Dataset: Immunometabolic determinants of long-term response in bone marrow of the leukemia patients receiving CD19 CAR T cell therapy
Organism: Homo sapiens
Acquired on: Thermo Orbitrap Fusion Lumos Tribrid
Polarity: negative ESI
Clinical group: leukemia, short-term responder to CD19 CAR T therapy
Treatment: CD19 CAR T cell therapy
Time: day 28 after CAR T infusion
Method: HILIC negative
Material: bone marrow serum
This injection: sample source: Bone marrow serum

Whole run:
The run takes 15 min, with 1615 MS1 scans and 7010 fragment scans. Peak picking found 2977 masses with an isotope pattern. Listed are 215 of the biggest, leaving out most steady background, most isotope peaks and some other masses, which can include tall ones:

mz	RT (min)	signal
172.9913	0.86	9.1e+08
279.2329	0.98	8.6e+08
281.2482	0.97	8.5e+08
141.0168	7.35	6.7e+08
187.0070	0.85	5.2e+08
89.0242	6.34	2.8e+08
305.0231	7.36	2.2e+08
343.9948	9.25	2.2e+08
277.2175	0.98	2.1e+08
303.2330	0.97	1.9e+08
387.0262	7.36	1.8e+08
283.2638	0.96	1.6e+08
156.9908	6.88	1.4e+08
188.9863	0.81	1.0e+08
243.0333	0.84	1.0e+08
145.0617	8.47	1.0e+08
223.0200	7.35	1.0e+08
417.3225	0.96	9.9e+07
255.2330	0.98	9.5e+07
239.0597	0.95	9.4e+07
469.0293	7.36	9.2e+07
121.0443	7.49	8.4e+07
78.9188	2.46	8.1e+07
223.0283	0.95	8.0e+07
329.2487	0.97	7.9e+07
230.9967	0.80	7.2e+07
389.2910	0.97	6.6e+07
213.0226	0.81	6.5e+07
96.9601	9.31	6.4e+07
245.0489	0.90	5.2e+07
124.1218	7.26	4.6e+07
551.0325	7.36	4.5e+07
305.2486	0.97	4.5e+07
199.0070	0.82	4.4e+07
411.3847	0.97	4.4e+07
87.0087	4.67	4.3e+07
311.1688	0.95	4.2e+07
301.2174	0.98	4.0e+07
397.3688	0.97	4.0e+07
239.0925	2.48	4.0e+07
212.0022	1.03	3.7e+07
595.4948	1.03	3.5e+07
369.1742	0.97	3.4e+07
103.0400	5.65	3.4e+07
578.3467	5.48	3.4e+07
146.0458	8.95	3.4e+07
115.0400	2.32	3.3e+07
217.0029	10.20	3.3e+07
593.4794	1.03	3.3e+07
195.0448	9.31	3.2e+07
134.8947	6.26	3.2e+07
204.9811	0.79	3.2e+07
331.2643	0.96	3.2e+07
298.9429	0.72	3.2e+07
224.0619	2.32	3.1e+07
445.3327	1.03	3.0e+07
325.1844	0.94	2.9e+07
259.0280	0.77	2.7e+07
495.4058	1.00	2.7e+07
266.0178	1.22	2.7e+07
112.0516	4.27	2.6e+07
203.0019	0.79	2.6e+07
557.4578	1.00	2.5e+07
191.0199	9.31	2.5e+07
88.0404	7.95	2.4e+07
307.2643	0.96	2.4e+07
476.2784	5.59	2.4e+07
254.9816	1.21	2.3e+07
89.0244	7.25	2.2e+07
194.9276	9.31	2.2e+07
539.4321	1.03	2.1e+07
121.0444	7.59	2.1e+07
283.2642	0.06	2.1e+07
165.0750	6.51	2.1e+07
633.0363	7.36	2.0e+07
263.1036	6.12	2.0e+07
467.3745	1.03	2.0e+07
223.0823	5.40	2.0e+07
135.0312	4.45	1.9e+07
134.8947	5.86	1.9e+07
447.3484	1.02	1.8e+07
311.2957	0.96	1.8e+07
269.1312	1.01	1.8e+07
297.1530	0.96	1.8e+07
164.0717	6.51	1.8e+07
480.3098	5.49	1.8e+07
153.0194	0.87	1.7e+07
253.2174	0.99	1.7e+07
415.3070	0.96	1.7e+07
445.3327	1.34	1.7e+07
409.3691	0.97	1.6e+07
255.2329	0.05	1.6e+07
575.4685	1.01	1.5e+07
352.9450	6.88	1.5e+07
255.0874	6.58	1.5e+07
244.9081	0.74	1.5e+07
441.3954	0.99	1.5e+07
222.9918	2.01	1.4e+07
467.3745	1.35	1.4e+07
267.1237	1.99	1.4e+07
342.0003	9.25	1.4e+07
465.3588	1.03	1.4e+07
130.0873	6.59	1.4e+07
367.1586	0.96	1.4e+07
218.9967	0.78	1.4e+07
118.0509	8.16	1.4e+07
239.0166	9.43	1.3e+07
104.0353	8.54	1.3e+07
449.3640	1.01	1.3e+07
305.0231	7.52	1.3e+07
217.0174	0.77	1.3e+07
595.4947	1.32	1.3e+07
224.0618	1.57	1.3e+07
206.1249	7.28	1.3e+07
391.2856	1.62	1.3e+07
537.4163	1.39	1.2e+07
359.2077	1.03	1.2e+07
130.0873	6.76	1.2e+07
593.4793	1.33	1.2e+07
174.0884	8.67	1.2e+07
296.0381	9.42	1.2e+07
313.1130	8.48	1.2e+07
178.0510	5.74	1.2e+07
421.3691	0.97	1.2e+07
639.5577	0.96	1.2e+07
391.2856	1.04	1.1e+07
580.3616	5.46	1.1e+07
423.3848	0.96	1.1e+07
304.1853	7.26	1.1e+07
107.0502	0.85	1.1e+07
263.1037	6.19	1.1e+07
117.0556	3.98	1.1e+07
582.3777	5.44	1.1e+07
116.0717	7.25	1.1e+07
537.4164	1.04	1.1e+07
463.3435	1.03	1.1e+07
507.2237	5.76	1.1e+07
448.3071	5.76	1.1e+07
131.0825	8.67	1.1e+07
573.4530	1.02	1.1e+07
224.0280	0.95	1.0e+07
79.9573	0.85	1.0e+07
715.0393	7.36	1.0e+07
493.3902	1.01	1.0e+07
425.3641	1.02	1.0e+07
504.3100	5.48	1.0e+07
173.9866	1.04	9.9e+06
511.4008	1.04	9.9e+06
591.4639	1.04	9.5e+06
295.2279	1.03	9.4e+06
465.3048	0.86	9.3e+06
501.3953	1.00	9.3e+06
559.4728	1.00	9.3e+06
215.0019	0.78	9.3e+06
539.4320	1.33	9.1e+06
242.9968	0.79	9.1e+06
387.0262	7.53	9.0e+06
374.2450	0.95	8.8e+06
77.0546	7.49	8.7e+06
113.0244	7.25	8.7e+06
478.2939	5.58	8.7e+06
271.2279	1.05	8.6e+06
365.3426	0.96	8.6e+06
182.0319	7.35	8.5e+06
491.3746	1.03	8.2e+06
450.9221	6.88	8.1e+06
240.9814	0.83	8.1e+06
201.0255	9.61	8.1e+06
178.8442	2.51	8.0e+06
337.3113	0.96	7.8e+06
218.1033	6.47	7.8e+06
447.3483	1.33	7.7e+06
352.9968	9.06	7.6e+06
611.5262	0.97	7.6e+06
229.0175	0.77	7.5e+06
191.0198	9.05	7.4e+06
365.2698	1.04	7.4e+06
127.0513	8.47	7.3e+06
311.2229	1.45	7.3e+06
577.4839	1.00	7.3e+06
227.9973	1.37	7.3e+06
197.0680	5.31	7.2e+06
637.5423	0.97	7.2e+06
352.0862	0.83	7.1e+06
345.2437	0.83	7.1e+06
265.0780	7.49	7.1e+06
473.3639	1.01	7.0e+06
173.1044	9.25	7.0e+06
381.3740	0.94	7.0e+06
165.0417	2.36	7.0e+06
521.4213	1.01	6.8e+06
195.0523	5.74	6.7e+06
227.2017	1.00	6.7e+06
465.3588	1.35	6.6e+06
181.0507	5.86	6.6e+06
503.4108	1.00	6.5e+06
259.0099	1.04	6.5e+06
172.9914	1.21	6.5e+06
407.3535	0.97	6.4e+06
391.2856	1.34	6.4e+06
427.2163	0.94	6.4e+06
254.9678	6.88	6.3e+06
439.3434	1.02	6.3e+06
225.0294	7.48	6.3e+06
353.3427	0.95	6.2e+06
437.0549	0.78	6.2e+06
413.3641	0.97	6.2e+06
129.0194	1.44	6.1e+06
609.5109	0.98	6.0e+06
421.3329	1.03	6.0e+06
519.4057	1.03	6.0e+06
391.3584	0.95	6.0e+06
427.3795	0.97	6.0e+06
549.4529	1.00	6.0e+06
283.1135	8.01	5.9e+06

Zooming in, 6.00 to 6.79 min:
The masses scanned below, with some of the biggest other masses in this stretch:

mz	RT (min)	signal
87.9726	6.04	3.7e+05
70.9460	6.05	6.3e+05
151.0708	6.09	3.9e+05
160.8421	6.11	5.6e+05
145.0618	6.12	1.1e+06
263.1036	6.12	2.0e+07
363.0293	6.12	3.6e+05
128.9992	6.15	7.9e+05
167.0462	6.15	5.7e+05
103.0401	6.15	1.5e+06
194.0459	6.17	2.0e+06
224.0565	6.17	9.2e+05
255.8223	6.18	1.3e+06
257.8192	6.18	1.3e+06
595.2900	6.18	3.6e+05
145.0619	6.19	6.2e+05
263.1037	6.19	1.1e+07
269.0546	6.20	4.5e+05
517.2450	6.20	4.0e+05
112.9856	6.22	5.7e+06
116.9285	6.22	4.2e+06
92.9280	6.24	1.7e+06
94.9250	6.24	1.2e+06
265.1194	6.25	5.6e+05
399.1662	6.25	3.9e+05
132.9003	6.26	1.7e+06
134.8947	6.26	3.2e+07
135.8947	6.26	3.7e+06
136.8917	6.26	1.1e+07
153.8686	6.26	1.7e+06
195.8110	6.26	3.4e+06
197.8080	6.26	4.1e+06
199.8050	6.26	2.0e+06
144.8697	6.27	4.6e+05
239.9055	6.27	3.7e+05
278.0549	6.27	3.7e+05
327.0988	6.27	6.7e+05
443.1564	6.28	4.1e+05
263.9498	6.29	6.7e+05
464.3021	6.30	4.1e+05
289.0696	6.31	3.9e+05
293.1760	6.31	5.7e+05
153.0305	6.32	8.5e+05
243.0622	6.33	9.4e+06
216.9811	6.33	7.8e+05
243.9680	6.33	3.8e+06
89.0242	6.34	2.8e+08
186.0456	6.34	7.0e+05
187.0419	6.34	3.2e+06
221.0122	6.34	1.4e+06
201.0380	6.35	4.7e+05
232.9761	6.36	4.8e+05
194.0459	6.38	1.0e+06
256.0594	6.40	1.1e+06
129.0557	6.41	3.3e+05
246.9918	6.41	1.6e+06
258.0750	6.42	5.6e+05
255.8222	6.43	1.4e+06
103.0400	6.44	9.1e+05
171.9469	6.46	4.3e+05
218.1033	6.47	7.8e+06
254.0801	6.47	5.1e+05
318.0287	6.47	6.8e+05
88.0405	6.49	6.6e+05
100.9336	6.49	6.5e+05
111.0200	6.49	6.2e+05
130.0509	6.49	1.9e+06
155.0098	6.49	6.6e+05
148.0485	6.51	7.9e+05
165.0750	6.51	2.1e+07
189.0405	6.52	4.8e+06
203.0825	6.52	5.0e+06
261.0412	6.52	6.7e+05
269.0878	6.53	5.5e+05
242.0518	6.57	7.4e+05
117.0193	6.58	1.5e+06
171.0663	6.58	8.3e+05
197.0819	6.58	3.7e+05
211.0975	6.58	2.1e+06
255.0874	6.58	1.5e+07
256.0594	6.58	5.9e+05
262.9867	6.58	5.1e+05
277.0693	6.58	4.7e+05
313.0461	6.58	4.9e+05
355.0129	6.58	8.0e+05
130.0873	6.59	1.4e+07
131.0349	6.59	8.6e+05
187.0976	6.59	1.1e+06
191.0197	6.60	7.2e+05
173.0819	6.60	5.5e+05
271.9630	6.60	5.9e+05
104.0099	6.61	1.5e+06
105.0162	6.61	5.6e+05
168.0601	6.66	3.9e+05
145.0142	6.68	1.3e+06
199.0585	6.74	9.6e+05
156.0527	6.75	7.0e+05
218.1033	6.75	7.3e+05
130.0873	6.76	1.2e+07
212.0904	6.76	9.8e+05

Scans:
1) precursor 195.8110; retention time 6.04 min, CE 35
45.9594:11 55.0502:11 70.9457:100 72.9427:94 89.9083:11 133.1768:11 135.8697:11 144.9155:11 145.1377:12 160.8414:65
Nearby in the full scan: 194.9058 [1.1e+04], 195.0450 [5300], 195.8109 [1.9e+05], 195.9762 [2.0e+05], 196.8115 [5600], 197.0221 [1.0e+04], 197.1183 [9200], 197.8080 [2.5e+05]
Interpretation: Reads as inorganic or metal-containing ion. (p = 0.80) The spectrum may be mixed.

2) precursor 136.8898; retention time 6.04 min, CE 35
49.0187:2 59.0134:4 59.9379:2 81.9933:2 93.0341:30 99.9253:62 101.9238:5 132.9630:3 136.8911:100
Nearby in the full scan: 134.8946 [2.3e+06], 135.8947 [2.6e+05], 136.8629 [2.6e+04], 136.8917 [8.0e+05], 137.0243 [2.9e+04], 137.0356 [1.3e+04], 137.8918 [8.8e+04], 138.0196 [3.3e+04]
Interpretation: Reads as inorganic or metal-containing ion. (p = 0.80)

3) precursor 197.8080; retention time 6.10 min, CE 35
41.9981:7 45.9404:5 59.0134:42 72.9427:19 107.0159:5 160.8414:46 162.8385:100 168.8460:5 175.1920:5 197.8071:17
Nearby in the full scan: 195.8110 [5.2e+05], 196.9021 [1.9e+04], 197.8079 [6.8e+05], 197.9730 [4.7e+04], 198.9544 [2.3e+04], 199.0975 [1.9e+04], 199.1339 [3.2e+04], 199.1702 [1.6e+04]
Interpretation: Reads as inorganic or metal-containing ion. (p = 0.80)

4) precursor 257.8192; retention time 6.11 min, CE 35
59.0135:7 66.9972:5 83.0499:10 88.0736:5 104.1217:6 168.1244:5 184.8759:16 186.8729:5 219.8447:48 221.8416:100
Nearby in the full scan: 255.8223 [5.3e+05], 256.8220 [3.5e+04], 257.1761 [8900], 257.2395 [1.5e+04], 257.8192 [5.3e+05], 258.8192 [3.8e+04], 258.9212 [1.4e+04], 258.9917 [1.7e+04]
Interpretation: Reads as inorganic or metal-containing ion. (p = 0.80)

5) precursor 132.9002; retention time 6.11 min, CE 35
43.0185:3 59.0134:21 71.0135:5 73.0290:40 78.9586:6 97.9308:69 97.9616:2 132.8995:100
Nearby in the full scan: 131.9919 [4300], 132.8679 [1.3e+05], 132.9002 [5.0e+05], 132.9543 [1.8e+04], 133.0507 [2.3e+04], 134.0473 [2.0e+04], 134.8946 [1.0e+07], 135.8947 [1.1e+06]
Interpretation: Unassigned.

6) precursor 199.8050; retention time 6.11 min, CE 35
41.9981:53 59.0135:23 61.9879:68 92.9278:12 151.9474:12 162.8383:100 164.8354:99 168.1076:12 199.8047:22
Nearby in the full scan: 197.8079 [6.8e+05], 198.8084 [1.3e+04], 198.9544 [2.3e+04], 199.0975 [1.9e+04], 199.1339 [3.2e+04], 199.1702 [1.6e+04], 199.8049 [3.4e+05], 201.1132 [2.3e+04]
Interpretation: Reads as inorganic or metal-containing ion. (p = 0.80)

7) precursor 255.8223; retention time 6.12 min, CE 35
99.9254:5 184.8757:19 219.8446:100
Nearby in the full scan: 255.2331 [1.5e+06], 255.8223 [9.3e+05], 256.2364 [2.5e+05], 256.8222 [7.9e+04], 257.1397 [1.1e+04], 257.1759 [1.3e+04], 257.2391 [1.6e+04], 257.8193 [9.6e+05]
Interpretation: Reads as inorganic or metal-containing ion. This scan alone may not settle the call. (p = 0.78) The spectrum may be mixed.

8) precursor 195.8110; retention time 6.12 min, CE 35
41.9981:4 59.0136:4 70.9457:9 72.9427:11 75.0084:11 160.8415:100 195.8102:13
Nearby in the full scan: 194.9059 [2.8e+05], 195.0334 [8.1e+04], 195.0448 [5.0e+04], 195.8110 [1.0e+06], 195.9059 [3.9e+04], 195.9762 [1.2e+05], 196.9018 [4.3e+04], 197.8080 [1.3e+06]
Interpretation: Reads as inorganic or metal-containing ion. (p = 0.80)

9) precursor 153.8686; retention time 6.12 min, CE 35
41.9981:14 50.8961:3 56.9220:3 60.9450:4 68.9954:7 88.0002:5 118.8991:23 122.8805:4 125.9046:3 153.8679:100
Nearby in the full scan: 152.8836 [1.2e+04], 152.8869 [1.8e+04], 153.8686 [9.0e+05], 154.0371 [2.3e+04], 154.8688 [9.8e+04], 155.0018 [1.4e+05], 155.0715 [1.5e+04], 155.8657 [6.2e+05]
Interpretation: Reads as inorganic or metal-containing ion. (p = 0.65)

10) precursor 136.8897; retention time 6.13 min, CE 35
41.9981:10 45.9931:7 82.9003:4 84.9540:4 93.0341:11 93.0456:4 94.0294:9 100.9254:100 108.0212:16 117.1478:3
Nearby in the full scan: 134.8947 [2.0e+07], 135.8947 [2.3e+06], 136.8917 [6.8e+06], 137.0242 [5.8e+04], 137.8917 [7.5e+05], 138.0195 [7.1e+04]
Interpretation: Reads as inorganic or metal-containing ion. This scan alone may not settle the call. (p = 0.65)

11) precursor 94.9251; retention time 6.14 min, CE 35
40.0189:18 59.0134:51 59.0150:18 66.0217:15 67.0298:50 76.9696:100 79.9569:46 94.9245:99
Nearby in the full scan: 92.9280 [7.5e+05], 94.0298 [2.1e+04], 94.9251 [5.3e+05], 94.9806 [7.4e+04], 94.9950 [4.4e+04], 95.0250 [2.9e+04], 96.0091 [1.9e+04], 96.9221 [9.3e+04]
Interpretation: Reads as inorganic or metal-containing ion. (p = 0.80)

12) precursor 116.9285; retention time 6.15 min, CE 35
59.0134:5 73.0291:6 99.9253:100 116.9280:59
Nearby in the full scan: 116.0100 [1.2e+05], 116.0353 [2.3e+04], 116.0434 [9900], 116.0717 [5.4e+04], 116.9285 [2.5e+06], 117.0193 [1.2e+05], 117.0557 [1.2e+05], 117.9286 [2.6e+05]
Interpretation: No confident match or formula.

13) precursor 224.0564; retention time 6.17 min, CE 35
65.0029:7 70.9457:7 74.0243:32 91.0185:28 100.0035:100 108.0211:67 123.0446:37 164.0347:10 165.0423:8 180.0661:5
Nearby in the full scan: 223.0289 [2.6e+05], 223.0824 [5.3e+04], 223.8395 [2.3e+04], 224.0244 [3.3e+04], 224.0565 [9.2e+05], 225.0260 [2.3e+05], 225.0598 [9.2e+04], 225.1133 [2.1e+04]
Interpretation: The ion is C10H10NO5-. (p = 1.00). Class: Carboxylic acids and derivatives.
Fragment ions:
  180.0661 = C9H10NO3- loss of CO2
  164.0347 = C8H6NO3- loss of C2H4O2
  123.0446 = C7H7O2-
  108.0211 = C6H4O2-•
  100.0035 = C3H2NO3-
  74.0243 = C2H4NO2-
  65.0029 = C4HO-

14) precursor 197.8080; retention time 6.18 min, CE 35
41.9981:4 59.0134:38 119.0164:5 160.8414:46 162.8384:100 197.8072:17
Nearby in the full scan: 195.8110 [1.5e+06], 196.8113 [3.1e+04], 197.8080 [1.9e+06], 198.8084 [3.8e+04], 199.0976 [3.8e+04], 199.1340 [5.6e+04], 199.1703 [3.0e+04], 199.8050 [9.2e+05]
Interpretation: Reads as inorganic or metal-containing ion. (p = 0.80)

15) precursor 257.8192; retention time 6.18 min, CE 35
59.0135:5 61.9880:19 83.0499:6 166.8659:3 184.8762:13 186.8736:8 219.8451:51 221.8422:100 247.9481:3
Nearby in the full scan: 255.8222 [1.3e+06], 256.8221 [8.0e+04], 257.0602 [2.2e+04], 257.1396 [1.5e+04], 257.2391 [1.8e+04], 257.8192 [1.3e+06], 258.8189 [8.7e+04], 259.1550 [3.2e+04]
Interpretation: Reads as inorganic or metal-containing ion. (p = 0.80)

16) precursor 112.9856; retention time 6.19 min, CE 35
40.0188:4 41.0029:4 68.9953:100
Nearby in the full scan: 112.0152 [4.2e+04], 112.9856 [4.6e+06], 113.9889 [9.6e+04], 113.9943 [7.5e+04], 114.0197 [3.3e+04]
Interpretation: [M-H]- of C2HF3O2; a weak lead is Trifluoroacetic acid, O=C(O)C(F)(F)F or something close to it. (p = 0.52). Class: Carboxylic acids and derivatives.
Fragment ions:
  68.9953 = CF3- loss of CO2
Chance of each structure for C2HF3O2 [M-H]-:
  Trifluoroacetic acid, O=C(O)C(F)(F)F (0.49)
  something else (0.51)

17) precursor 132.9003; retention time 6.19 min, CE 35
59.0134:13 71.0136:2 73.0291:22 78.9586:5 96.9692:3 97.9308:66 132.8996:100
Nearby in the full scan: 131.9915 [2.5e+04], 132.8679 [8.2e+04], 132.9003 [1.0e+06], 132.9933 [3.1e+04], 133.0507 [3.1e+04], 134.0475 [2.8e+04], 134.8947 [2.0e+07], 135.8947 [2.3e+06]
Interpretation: Not annotated.

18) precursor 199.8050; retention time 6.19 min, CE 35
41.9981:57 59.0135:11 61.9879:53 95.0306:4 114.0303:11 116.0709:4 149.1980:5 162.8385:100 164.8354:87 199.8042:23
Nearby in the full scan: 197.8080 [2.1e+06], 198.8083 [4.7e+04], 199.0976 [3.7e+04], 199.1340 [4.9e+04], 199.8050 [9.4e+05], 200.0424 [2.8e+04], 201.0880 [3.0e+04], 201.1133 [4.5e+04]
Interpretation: Reads as inorganic or metal-containing ion. (p = 0.80)

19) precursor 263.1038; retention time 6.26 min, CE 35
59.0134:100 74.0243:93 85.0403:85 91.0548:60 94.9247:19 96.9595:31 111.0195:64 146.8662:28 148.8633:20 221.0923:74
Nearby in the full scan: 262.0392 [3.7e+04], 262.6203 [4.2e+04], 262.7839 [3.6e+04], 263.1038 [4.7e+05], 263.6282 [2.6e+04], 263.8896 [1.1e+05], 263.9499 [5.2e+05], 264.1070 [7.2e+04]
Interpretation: Ion formula probably C13H15N2O4-. (p = 0.78).
Fragment ions:
  221.0923 = C11H13N2O3- loss of C2H2O
  111.0195 = C4H3N2O2-
  91.0548 = C7H7-
  85.0403 = C3H5N2O-
  74.0243 = C2H4NO2-
  59.0134 = C2H3O2-
Chance of each structure for C13H16N2O4 [M-H]-:
  2-[[(2S)-2-acetamido-3-phenylpropanoyl]amino]acetic acid, CC(=O)NC(Cc1ccccc1)C(=O)NCC(=O)O (0.14)
  something else (0.86)

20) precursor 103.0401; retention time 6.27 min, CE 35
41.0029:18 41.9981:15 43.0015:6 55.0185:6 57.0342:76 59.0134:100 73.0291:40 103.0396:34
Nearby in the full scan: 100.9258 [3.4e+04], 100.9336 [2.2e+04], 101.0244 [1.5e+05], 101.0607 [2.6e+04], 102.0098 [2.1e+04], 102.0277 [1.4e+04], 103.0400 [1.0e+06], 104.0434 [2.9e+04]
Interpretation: The ion is C4H7O3-. (p = 1.00).
Fragment ions:
  103.0396 = precursor
  73.0291 = C3H5O2- loss of CH2O
  59.0134 = C2H3O2- loss of C2H4O
  57.0342 = C3H5O- loss of CH2O2
  55.0185 = C3H3O- loss of CH4O2
  41.0029 = C2HO- loss of C2H6O2

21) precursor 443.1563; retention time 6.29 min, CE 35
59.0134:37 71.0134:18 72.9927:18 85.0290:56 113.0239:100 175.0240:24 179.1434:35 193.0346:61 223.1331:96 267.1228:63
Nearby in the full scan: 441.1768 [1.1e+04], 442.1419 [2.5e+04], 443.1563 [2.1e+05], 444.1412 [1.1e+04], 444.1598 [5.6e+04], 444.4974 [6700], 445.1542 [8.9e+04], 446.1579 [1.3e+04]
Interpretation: C20H27O11-; most likely C20H28O11 as [M-H]-. No structure assigned. (p = 0.96).
Fragment ions:
  267.1228 = C14H19O5-
  223.1331 = C13H19O3-
  193.0346 = C6H9O7-
  179.1434 = C12H19O-
  175.0240 = C6H7O6-
  113.0239 = C5H5O3-
  85.0290 = C4H5O2-
  72.9927 = C2HO3-
  71.0134 = C3H3O2-
  59.0134 = C2H3O2-
Chance of each structure for C20H28O11 [M-H]-:
  CC12CCC(C(=O)OC3OC(C(=O)O)C(O)C(O)C3O)C(CCC(=O)O)C1CCC2=O (0.10)
  CCCCCc1oc(CCC(=O)OC2OC(C(=O)O)C(O)C(O)C2O)c(C(=O)O)c1C (in silico) (0.03)
  something else (0.87)

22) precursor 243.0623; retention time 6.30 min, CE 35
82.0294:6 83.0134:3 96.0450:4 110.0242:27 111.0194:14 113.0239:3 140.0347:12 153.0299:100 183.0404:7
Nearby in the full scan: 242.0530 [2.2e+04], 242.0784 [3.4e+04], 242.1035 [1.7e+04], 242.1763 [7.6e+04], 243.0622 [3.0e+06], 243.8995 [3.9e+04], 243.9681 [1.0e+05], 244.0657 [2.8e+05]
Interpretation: Pseudouridine, C9H12N2O6, [M-H]-, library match (level 2). SMILES c1(=O)[nH]c(=O)[nH]cc1C1OC(CO)C(O)C1O A positional isomer or stereoisomer could give the same spectrum. Belongs to Nucleosides, nucleotides, and analogues / Nucleoside and nucleotide analogues.
Fragment ions:
  183.0404 = C7H7N2O4- loss of C2H4O2
  153.0299 = C6H5N2O3- loss of C3H6O3
  140.0347 = C6H6NO3-
  111.0194 = C4H3N2O2-
  110.0242 = C5H4NO2-
  96.0450 = C5H6NO-
  83.0134 = C4H3O2-
  82.0294 = C4H4NO-

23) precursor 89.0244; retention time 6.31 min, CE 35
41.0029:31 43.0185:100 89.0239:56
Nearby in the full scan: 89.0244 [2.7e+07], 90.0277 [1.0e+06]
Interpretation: The ion is C3H5O3-. (p = 1.00).
Fragment ions:
  89.0239 = precursor
  43.0185 = C2H3O- loss of CH2O2
  41.0029 = C2HO- loss of CH4O2

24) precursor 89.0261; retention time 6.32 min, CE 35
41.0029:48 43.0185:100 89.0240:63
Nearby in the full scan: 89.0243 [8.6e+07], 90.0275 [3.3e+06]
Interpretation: The ion is C3H5O3-. (p = 0.92).
Fragment ions:
  89.0240 = precursor
  43.0185 = C2H3O- loss of CH2O2
  41.0029 = C2HO- loss of CH4O2

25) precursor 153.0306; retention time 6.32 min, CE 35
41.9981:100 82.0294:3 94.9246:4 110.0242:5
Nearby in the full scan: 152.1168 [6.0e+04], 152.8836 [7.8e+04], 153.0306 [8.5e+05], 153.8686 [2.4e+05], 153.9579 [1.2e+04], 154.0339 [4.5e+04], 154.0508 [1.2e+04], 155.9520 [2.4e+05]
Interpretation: Appears at about the same time as scan 22, which has this ion among its fragments, so it may be a piece broken off in the ion source. Without that clue: The ion is C6H5N2O3-. (p = 0.99).
Fragment ions:
  110.0242 = C5H4NO2- loss of HNCO
  41.9981 = CNO-

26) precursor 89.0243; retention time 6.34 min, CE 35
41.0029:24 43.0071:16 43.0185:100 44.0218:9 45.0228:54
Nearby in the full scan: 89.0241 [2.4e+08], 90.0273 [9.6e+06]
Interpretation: The ion is C3H5O3-. (p = 1.00).
Fragment ions:
  43.0185 = C2H3O- loss of CH2O2
  41.0029 = C2HO- loss of CH4O2

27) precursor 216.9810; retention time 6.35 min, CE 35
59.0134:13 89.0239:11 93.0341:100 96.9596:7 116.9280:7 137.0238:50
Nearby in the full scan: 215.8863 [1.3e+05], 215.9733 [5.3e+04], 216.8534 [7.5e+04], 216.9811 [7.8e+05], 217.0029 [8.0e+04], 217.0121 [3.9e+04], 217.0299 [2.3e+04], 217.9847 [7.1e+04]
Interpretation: C7H5O6S-; most likely C7H6O6S as [M-H]-. No structure assigned. (p = 0.99). Class: Organic sulfuric acids and derivatives.
Fragment ions:
  137.0238 = C7H5O3- loss of SO3
  96.9596 = HO4S-
  93.0341 = C6H5O-

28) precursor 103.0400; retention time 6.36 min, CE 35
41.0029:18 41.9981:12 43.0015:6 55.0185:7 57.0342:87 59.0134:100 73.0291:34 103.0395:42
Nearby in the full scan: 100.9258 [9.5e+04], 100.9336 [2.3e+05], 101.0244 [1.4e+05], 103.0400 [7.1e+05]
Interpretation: The ion is C4H7O3-. (p = 1.00).
Fragment ions:
  103.0395 = precursor
  73.0291 = C3H5O2- loss of CH2O
  59.0134 = C2H3O2- loss of C2H4O
  57.0342 = C3H5O- loss of CH2O2
  55.0185 = C3H3O- loss of CH4O2
  41.0029 = C2HO- loss of C2H6O2

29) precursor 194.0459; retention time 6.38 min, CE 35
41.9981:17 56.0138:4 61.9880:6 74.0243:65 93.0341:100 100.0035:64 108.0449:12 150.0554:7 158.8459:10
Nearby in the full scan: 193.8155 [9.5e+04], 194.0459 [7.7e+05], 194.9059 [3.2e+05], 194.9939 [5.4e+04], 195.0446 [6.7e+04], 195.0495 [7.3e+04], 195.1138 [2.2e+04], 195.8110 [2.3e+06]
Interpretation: The ion is C9H8NO4-. (p = 1.00). Class: Carboxylic acids and derivatives.
Fragment ions:
  150.0554 = C8H8NO2- loss of CO2
  108.0449 = C6H6NO- loss of C3H2O3
  100.0035 = C3H2NO3- loss of C6H6O
  93.0341 = C6H5O-
  74.0243 = C2H4NO2-
  56.0138 = C2H2NO-
  41.9981 = CNO-

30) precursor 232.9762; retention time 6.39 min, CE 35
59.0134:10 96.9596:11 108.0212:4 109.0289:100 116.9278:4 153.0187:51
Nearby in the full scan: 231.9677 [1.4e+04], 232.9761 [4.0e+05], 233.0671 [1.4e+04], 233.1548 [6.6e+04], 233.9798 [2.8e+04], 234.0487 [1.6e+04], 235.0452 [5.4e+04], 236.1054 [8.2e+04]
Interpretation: The ion is C7H5O7S-. (p = 0.96). Class: Organic sulfuric acids and derivatives.
Fragment ions:
  153.0187 = C7H5O4- loss of SO3
  109.0289 = C6H5O2-
  96.9596 = HO4S-

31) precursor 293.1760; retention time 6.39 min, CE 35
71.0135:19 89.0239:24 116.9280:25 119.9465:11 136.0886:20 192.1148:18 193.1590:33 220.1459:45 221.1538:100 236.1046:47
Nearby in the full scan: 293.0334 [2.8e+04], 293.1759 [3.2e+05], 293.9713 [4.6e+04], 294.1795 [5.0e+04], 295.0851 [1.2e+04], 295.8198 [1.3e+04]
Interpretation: The ion is C17H25O4-. (p = 1.00). Class: Prenol lipids.
Fragment ions:
  236.1046 = C13H16O4-•
  221.1538 = C14H21O2- loss of C3H4O2
  220.1459 = C14H20O2-•
  193.1590 = C13H21O-
  192.1148 = C12H16O2-•
  136.0886 = C9H12O-•
  89.0239 = C3H5O3-
  71.0135 = C3H3O2-

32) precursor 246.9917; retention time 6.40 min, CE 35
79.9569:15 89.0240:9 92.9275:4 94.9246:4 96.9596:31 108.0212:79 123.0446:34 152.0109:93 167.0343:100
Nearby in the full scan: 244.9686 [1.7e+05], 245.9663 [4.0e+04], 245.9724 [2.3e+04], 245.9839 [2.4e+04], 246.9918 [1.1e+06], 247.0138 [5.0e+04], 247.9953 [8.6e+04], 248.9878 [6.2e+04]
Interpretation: C8H7O7S-; most likely C8H8O7S as [M-H]-. No structure assigned. (p = 0.99). Class: Benzene and substituted derivatives.
Fragment ions:
  167.0343 = C8H7O4- loss of SO3
  152.0109 = C7H4O4-•
  123.0446 = C7H7O2-
  108.0212 = C6H4O2-•
  96.9596 = HO4S-
Chance of each structure for C8H8O7S [M-H]-:
  vanillic acid sulfateacid lactone, COc1cc(C(=O)O)ccc1OS(=O)(=O)O (0.19)
  4-methoxy-3-(sulfooxy)benzoic acid, COc1ccc(C(=O)O)cc1OS(=O)(=O)O (0.16)
  something else (0.65)

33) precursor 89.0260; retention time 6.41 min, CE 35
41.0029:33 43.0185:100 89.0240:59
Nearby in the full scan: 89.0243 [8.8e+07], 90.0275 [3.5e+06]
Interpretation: The ion is C3H5O3-. (p = 0.92).
Fragment ions:
  89.0240 = precursor
  43.0185 = C2H3O- loss of CH2O2
  41.0029 = C2HO- loss of CH4O2

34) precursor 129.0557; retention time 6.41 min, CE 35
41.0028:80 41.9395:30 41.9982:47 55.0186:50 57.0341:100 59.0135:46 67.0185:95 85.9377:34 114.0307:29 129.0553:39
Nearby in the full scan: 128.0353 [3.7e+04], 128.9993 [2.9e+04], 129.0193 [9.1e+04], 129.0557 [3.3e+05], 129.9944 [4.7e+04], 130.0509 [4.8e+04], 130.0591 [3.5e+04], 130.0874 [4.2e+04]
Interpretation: The ion is C6H9O3-. (p = 1.00).
Fragment ions:
  129.0553 = precursor
  67.0185 = C4H3O- loss of C2H6O2
  59.0135 = C2H3O2- loss of C4H6O
  57.0341 = C3H5O- loss of C3H4O2
  55.0186 = C3H3O- loss of C3H6O2
  41.0028 = C2HO- loss of C4H8O2

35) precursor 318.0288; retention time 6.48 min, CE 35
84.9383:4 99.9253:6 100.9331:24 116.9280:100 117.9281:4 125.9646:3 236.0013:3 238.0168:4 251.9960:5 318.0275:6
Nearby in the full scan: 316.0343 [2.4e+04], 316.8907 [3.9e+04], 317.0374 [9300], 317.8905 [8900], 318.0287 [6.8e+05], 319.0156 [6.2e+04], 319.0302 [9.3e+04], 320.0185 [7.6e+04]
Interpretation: Reads as inorganic or metal-containing ion. (p = 0.80)

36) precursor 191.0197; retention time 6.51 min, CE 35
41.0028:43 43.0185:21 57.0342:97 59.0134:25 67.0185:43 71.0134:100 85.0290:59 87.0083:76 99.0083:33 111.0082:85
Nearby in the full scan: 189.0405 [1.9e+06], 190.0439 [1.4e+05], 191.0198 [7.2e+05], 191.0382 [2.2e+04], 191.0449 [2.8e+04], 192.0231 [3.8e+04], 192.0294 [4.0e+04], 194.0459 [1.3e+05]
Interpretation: Tentatively Citric acid, O=C(O)CC(O)(CC(=O)O)C(=O)O (C6H8O7, [M-H]-). (p = 0.63).
Fragment ions:
  111.0082 = C5H3O3- loss of CH4O4
  99.0083 = C4H3O3- loss of C2H4O4
  87.0083 = C3H3O3-
  85.0290 = C4H5O2-
  71.0134 = C3H3O2-
  67.0185 = C4H3O-
  59.0134 = C2H3O2-
  57.0342 = C3H5O-
  43.0185 = C2H3O-
  41.0028 = C2HO-
Chance of each structure for C6H8O7 [M-H]-:
  Citric acid, O=C(O)CC(O)(CC(=O)O)C(=O)O (0.63)
  Glucaro-1,4-lactone, O=C1OC(C(O)C(=O)O)C(O)C1O (0.05)
  something else (0.32)

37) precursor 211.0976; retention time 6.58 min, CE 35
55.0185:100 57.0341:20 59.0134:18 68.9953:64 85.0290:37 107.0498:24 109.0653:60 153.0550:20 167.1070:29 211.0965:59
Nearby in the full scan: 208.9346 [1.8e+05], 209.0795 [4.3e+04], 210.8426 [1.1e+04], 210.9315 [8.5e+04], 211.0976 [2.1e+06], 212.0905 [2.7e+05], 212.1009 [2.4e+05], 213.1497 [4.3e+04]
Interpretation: C11H15O4-; most likely C11H16O4 as [M-H]-. No structure assigned. (p = 0.97).
Fragment ions:
  211.0965 = precursor
  167.1070 = C10H15O2- loss of CO2
  153.0550 = C8H9O3- loss of C3H6O
  109.0653 = C7H9O-
  107.0498 = C7H7O-
  85.0290 = C4H5O2-
  59.0134 = C2H3O2-
  57.0341 = C3H5O-
  55.0185 = C3H3O-

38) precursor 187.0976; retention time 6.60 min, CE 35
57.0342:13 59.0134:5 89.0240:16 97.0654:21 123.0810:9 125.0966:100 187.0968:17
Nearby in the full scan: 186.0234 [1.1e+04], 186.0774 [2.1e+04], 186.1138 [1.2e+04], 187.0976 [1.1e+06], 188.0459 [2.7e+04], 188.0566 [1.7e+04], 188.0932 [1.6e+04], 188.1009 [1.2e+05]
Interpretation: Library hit: Azelaic acid; C9H16O4; [M-H]-; O=C(O)CCCCCCCC(=O)O. Lipid shorthand: FA 9:1;O2. Stereochemistry is not determined. Class: Fatty Acyls.
Fragment ions:
  187.0968 = precursor
  125.0966 = C8H13O- loss of CH2O3
  123.0810 = C8H11O- loss of CH2O2 + H2O
  97.0654 = C6H9O- loss of C3H6O3
  57.0342 = C3H5O-

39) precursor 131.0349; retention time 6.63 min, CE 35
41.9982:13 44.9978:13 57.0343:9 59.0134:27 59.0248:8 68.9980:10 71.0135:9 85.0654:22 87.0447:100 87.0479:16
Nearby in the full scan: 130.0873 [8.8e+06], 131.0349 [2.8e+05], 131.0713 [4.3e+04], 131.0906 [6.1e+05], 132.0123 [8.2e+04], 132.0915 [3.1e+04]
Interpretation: The ion is C5H7O4-. (p = 1.00).
Fragment ions:
  87.0447 = C4H7O2- loss of CO2
  71.0135 = C3H3O2- loss of C2H4O2
  68.9980 = C3HO2- loss of C2H6O2
  59.0134 = C2H3O2- loss of C3H4O2
  57.0343 = C3H5O- loss of C2H2O3
  44.9978 = CHO2- loss of C4H6O2

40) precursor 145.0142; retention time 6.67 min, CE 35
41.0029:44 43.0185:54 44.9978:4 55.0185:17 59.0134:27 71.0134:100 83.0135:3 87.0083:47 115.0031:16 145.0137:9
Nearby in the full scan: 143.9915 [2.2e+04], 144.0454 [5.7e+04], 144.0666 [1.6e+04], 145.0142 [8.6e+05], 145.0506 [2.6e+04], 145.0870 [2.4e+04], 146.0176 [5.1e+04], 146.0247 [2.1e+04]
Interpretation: C5H5O5-; most likely C5H6O5 as [M-H]-. No structure assigned. (p = 0.97).
Fragment ions:
  145.0137 = precursor
  115.0031 = C4H3O4- loss of CH2O
  87.0083 = C3H3O3- loss of C2H2O2
  71.0134 = C3H3O2- loss of C2H2O3
  59.0134 = C2H3O2- loss of C3H2O3
  55.0185 = C3H3O- loss of C2H2O4
  44.9978 = CHO2-
  43.0185 = C2H3O-
  41.0029 = C2HO-
Chance of each structure for C5H6O5 [M-H]-:
  Dehydro-arabinono-1,4-lactone, O=C1OC(CO)C(O)=C1O (0.17)
  4-hydroxy-2,5-dioxopentanoic acid, O=CC(O)CC(=O)C(=O)O (0.11)
  something else (0.72)

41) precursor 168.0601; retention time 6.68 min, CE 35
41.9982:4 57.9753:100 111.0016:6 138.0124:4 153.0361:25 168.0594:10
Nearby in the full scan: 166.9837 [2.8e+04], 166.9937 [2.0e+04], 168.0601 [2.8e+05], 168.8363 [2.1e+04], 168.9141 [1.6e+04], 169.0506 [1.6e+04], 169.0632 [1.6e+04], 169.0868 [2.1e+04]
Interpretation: C7H10N3S-; most likely C7H11N3S as [M-H]-. No structure assigned. (p = 0.95).
Fragment ions:
  168.0594 = precursor
  153.0361 = C6H7N3S-•
  138.0124 = C5H4N3S- loss of C2H6
  111.0016 = C4H3N2S- loss of C3H7N
  57.9753 = CNS-

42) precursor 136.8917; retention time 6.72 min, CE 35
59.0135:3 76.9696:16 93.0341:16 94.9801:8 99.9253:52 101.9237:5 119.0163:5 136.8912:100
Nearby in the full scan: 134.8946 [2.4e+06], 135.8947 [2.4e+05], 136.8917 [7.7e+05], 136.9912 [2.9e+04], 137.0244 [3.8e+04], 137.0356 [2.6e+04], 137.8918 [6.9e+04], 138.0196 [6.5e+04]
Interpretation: Not annotated.

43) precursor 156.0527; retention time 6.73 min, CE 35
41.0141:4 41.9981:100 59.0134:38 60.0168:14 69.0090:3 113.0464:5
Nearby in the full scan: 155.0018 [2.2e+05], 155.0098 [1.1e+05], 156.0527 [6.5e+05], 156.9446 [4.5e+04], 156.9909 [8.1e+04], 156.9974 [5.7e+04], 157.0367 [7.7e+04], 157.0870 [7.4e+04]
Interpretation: C4H6N5O2-; most likely C4H7N5O2 as [M-H]-. No structure assigned. (p = 0.96).
Fragment ions:
  41.9981 = CNO-
Chance of each structure for C4H7N5O2 [M-H]-:
  5-guanidinohydantoin, N=C(N)NC1NC(=O)NC1=O (0.06)
  2,4-diamino-5-hydroxyimino-1,2-dihydropyrimidin-6-one, NC1=NC(N)NC(=O)C1=NO (0.05)
  something else (0.89)

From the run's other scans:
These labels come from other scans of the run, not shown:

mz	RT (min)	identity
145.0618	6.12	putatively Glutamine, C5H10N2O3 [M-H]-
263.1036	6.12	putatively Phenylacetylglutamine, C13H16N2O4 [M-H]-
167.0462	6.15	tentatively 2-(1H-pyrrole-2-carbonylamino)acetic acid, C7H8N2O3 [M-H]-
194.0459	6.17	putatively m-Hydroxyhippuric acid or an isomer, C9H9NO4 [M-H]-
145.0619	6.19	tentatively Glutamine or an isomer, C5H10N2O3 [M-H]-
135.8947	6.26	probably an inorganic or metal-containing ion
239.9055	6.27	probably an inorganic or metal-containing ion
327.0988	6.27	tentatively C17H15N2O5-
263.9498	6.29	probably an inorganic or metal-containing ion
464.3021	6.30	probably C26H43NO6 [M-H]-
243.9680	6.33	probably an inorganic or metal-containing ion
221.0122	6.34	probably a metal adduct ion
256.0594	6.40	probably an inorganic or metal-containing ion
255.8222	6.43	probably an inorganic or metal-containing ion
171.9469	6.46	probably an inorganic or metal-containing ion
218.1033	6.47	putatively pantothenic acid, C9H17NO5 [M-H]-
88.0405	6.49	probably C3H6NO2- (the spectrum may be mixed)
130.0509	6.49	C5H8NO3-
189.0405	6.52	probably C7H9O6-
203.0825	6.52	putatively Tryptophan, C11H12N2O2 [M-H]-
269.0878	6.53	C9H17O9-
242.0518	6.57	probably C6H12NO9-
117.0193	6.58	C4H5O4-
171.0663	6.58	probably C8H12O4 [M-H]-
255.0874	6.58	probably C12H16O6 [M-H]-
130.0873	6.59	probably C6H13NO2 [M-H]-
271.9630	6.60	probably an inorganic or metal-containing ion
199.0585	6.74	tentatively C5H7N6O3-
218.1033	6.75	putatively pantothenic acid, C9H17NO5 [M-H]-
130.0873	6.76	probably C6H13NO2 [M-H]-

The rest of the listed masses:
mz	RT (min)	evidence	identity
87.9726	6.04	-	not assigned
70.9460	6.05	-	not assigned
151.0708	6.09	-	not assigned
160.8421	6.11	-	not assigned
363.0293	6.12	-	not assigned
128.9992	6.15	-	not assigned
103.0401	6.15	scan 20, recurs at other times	C4H7O3- (perhaps background, or a peak's tail)
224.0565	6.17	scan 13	C10H10NO5-
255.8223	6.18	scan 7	probably an inorganic or metal-containing ion
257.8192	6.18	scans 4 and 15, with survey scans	probably an isotope peak of 255.8223
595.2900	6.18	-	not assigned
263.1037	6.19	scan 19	tentatively C13H15N2O4-
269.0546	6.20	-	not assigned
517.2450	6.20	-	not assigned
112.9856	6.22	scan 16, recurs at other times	tentatively Trifluoroacetic acid or an isomer, C2HF3O2 [M-H]-, usually a lab contaminant (perhaps background, or a peak's tail)
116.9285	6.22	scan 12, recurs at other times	not assigned (perhaps background, or a peak's tail)
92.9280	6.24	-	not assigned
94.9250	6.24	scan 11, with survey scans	probably an isotope peak of 92.9280
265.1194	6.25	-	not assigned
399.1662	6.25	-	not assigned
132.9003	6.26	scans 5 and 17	not assigned
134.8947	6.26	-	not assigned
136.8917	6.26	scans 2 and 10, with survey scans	probably an isotope peak of 134.8947
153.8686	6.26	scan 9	probably an inorganic or metal-containing ion
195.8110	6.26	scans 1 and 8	probably an inorganic or metal-containing ion
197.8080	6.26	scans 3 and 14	probably an inorganic or metal-containing ion
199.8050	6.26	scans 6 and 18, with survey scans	probably an isotope peak of 197.8080
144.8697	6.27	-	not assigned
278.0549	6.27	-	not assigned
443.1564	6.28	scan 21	probably C20H28O11 [M-H]-
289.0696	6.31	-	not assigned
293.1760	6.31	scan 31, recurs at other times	C17H25O4- (perhaps background, or a peak's tail)
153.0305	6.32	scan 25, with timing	C6H5N2O3-, probably an in-source fragment of the molecule that gives 243.0622 (putatively Pseudouridine)
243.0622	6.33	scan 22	putatively Pseudouridine, C9H12N2O6 [M-H]-
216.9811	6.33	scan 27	probably C7H6O6S [M-H]-
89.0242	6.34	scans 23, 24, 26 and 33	C3H5O3-
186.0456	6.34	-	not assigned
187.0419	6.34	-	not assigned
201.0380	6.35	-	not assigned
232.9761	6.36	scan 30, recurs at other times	C7H5O7S- (perhaps background, or a peak's tail)
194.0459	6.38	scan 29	C9H8NO4-
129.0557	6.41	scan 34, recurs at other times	C6H9O3- (perhaps background, or a peak's tail)
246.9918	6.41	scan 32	probably C8H8O7S [M-H]-
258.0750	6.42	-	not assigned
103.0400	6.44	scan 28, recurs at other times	C4H7O3- (perhaps background, or a peak's tail)
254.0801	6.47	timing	probably [M+Cl]- of the molecule that gives 218.1033 (putatively pantothenic acid)
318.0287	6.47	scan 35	probably an inorganic or metal-containing ion
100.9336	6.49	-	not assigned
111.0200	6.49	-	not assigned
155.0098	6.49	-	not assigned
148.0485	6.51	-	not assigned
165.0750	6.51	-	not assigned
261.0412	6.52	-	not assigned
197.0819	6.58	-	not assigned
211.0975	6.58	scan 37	probably C11H16O4 [M-H]-
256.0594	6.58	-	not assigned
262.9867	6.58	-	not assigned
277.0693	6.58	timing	probably [M+Na-2H]- of the molecule that gives 255.0874 (C12H16O6)
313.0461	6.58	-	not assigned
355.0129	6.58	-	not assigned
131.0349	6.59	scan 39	C5H7O4-
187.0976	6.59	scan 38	putatively Azelaic acid, C9H16O4 [M-H]-
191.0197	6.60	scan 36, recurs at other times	tentatively Citric acid, C6H8O7 [M-H]- (perhaps background, or a peak's tail)
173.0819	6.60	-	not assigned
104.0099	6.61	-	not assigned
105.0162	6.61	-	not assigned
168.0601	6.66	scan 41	probably C7H11N3S [M-H]-
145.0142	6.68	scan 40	probably C5H6O5 [M-H]-
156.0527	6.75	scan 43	probably C4H7N5O2 [M-H]-
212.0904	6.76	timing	probably [M-H+CH3COONa]- of the molecule that gives 130.0873 (C6H13NO2)

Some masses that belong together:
- At 6.33 min, 2 masses probably come from one molecule, putatively Pseudouridine (C9H12N2O6): 243.0622 [M-H]- and 153.0305 fragment.
- At 6.47 min, 2 masses probably come from one molecule, putatively pantothenic acid (C9H17NO5): 218.1033 [M-H]- and 254.0801 [M+Cl]-.
- At 6.58 min, 2 masses probably come from one molecule, C12H16O6: 255.0874 [M-H]- and 277.0693 [M+Na-2H]-.
- At 6.76 min, 2 masses probably come from one molecule, C6H13NO2: 130.0873 [M-H]- and 212.0904 [M-H+CH3COONa]-.